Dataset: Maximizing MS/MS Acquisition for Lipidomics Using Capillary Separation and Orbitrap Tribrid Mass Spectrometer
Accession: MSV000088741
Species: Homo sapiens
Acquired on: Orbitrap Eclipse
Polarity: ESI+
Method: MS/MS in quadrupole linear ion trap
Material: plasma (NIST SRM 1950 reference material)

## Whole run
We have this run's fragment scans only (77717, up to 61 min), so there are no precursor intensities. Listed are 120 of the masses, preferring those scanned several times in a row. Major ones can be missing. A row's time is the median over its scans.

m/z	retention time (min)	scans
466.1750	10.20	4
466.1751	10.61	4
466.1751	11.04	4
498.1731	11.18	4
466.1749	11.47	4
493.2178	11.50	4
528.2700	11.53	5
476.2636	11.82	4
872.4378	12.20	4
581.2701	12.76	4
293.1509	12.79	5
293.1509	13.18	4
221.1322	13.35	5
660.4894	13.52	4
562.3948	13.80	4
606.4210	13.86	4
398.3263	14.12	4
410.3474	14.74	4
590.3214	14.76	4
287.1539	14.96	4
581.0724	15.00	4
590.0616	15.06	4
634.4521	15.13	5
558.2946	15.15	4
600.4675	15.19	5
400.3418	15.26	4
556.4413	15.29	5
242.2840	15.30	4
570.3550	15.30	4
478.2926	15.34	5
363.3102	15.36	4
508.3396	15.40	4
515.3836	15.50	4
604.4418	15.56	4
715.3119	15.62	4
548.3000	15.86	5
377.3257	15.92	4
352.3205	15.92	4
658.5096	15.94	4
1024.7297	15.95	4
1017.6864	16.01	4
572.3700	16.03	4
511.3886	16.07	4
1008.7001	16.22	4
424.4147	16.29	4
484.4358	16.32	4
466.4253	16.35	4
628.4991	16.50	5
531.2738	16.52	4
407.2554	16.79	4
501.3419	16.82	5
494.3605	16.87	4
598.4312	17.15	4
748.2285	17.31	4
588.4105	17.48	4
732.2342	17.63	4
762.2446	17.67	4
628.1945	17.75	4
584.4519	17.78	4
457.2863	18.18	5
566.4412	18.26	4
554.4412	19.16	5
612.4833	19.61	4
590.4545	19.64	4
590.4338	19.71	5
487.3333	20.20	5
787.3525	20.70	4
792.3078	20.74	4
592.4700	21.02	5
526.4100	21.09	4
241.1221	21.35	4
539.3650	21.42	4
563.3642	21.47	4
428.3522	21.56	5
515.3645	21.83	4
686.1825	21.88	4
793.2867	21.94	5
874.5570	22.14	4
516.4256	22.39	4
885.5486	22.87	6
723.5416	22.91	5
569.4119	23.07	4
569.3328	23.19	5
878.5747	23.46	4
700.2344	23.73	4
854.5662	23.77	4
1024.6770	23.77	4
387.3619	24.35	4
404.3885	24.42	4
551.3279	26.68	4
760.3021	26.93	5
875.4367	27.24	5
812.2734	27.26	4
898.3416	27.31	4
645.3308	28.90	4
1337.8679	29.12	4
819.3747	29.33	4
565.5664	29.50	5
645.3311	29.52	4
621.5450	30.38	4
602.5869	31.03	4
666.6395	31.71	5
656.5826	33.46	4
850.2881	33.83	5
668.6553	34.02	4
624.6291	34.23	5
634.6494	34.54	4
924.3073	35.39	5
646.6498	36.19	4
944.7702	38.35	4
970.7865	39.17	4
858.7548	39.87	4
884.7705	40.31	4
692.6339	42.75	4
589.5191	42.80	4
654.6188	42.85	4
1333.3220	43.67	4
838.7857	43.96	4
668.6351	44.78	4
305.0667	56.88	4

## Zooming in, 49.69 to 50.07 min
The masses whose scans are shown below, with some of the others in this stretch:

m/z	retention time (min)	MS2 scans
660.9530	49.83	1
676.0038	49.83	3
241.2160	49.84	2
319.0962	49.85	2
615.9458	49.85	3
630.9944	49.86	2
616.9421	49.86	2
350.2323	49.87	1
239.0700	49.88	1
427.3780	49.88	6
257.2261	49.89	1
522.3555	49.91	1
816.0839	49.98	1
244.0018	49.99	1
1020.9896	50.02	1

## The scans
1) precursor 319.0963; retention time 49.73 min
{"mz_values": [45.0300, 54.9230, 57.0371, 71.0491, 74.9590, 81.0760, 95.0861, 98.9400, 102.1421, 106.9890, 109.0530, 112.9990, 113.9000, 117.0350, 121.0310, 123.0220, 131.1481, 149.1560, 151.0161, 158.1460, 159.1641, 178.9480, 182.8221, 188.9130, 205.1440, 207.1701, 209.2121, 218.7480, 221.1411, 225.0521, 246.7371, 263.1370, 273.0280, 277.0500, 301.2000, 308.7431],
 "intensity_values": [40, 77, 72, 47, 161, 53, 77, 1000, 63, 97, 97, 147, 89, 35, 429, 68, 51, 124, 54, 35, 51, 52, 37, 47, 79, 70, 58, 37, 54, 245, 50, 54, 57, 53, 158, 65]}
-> Best ion formula, uncertain: C20H15O4+. Much of the strong signal is not assigned to this ion.

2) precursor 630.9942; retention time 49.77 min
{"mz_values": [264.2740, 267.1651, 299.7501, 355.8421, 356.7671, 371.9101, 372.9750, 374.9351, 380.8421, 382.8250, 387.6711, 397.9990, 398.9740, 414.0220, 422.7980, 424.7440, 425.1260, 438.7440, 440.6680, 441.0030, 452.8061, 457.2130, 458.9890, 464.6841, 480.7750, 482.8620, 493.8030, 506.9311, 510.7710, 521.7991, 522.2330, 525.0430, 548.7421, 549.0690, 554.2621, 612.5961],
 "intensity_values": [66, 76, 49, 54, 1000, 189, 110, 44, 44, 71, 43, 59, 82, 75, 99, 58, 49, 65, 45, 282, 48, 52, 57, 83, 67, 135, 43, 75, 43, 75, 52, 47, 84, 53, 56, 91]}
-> Reads as inorganic or metal-containing ion. Confidence 0.65.

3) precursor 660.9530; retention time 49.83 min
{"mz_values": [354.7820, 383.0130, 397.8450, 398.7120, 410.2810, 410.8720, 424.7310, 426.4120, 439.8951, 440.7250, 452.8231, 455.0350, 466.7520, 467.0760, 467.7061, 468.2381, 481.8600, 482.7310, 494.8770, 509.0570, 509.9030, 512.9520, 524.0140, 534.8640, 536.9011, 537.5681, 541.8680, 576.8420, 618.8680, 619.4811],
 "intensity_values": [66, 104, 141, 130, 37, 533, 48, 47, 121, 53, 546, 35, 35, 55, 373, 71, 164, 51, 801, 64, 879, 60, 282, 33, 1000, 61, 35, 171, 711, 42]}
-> Reads as inorganic or metal-containing ion. Confidence 0.65.

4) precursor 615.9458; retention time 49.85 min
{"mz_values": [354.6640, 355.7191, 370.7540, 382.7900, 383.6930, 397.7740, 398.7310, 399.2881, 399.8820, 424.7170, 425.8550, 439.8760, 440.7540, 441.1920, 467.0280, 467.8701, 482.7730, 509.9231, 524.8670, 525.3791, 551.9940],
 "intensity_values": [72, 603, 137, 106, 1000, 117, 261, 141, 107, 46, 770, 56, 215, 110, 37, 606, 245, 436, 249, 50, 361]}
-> Reads as inorganic or metal-containing ion. Confidence 0.65.

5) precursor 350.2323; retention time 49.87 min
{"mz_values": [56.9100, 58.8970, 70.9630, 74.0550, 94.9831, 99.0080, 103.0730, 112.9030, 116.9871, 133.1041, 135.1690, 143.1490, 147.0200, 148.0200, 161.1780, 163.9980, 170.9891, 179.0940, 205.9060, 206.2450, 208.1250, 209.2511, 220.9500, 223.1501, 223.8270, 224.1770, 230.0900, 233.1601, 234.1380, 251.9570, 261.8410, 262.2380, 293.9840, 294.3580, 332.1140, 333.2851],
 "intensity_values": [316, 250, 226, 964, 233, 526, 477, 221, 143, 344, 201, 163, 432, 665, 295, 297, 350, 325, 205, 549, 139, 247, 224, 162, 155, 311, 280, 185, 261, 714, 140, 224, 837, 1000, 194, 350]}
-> Best ion formula, uncertain: C20H32NO4+. Much of the strong signal is not assigned to this ion.

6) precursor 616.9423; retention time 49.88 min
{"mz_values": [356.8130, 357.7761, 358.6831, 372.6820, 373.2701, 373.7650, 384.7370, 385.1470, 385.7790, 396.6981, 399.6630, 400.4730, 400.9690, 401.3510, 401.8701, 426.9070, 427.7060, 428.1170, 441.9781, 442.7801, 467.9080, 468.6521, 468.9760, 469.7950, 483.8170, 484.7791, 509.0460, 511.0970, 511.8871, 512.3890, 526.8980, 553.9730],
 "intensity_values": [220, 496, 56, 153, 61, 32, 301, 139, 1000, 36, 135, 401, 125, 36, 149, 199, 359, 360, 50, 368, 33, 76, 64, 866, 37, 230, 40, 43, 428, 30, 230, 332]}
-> Reads as inorganic or metal-containing ion. Confidence 0.65.

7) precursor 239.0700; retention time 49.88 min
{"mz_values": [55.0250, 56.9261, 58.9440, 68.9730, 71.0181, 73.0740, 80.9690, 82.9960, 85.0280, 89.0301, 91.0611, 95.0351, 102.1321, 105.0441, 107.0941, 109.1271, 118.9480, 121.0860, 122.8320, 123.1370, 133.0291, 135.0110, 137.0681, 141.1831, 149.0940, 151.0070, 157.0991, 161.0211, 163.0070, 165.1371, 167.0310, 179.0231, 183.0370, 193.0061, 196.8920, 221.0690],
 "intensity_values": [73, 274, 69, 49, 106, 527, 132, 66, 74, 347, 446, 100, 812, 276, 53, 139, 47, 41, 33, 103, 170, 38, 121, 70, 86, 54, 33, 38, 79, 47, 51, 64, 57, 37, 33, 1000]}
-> Unknown.

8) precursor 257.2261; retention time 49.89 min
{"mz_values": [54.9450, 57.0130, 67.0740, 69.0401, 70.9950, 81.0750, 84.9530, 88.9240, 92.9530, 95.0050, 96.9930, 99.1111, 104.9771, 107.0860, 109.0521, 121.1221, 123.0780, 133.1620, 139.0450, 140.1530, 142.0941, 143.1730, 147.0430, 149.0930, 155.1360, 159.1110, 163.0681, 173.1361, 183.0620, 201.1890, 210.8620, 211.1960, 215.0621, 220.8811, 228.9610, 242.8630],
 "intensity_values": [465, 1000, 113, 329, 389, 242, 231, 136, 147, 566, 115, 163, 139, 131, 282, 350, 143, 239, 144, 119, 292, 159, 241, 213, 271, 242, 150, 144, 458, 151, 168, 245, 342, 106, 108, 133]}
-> Unknown.

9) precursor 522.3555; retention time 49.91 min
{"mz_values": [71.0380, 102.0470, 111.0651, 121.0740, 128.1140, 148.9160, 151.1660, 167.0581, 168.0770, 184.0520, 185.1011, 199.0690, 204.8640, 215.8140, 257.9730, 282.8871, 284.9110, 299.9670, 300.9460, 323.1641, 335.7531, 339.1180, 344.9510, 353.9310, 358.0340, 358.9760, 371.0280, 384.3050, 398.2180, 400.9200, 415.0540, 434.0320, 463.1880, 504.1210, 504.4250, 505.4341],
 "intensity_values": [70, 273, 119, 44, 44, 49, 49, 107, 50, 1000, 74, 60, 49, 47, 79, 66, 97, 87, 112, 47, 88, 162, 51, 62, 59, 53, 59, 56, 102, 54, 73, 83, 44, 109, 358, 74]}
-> Best ion formula, uncertain: C26H53NO7P+. Confidence 0.57.

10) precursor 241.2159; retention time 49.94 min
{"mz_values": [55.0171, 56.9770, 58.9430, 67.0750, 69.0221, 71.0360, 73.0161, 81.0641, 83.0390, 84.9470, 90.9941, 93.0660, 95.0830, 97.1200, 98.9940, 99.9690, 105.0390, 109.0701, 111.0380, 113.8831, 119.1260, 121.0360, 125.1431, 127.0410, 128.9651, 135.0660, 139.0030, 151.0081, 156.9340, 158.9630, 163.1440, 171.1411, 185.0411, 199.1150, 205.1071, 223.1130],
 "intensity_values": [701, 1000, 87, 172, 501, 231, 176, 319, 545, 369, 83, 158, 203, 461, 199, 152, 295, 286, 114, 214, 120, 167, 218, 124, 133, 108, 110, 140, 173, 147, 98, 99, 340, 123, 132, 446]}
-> Unknown.

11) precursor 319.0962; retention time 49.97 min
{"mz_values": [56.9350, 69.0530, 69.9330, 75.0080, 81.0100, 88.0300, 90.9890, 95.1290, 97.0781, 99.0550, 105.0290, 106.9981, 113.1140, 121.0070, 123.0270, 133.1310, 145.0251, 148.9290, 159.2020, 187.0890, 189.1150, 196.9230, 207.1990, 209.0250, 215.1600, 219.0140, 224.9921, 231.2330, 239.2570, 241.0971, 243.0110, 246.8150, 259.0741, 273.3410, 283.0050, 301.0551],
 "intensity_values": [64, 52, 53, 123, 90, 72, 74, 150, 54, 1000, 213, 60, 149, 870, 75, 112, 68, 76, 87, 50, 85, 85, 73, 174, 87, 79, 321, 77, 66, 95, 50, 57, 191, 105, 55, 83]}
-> Precursor loses C2H4O2 to 259.0741.

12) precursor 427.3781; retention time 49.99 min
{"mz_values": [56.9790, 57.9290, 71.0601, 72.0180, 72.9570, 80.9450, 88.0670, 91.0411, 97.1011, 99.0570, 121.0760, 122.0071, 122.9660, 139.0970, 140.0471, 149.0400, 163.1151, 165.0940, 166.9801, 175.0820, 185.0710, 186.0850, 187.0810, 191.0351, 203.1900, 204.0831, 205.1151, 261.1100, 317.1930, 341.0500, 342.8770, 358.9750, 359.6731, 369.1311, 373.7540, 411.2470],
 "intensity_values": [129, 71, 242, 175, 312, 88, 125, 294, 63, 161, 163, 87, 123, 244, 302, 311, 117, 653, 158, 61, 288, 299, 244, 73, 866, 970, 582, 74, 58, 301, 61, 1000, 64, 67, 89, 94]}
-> Best ion formula, uncertain: C26H51O4+. A better scan would help confirm this. Much of the strong signal is not assigned to this ion.

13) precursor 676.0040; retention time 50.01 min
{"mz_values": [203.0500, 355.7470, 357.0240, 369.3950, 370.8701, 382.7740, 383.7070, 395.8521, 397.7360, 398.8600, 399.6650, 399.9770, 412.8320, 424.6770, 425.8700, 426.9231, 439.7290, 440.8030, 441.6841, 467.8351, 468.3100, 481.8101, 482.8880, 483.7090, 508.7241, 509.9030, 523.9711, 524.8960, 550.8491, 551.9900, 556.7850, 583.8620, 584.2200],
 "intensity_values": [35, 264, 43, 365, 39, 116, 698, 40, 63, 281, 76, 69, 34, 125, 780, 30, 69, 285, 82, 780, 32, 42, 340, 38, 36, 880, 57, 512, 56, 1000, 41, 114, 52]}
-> Reads as inorganic or metal-containing ion. Confidence 0.65.

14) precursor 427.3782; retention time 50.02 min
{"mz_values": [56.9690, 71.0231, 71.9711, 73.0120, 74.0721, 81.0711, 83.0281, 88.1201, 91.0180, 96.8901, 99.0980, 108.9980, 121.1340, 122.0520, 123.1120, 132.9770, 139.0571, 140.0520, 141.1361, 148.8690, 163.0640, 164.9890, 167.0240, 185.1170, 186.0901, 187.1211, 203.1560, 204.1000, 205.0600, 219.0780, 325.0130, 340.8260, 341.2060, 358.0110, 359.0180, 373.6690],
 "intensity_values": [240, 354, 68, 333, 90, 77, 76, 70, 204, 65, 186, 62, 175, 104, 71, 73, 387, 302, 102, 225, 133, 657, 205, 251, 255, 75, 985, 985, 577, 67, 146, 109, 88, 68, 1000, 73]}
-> Best ion formula, uncertain: C26H51O4+. A better scan would help confirm this. Much of the strong signal is not assigned to this ion.

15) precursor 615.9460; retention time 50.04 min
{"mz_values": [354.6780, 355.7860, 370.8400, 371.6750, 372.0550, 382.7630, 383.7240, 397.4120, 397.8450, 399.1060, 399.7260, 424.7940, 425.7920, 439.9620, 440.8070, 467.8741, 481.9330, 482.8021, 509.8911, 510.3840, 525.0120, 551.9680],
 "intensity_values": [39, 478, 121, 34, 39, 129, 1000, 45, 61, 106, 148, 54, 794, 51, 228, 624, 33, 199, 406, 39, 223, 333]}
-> Reads as inorganic or metal-containing ion. Confidence 0.65.

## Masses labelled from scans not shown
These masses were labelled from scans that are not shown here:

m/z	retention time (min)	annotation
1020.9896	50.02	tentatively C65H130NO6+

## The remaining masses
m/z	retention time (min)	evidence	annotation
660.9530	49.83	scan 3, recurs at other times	probably an inorganic or metal-containing ion (perhaps background, or a peak's tail)
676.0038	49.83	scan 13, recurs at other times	probably an inorganic or metal-containing ion (perhaps background, or a peak's tail)
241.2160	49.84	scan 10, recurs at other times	unknown (perhaps background, or a peak's tail)
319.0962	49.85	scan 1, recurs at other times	tentatively C20H15O4+ (the spectrum may be mixed) (perhaps background, or a peak's tail)
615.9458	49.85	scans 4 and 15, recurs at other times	probably an inorganic or metal-containing ion (perhaps background, or a peak's tail)
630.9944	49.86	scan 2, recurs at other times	probably an inorganic or metal-containing ion (perhaps background, or a peak's tail)
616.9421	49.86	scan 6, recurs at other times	probably an inorganic or metal-containing ion (perhaps background, or a peak's tail)
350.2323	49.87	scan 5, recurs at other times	tentatively C20H32NO4+ (the spectrum may be mixed) (perhaps background, or a peak's tail)
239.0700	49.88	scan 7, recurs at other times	unknown (perhaps background, or a peak's tail)
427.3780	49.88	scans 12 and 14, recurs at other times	tentatively C26H51O4+ (the spectrum may be mixed) (perhaps background, or a peak's tail)
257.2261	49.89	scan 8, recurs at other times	unknown (perhaps background, or a peak's tail)
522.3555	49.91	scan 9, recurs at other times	tentatively C26H53NO7P+ (perhaps background, or a peak's tail)
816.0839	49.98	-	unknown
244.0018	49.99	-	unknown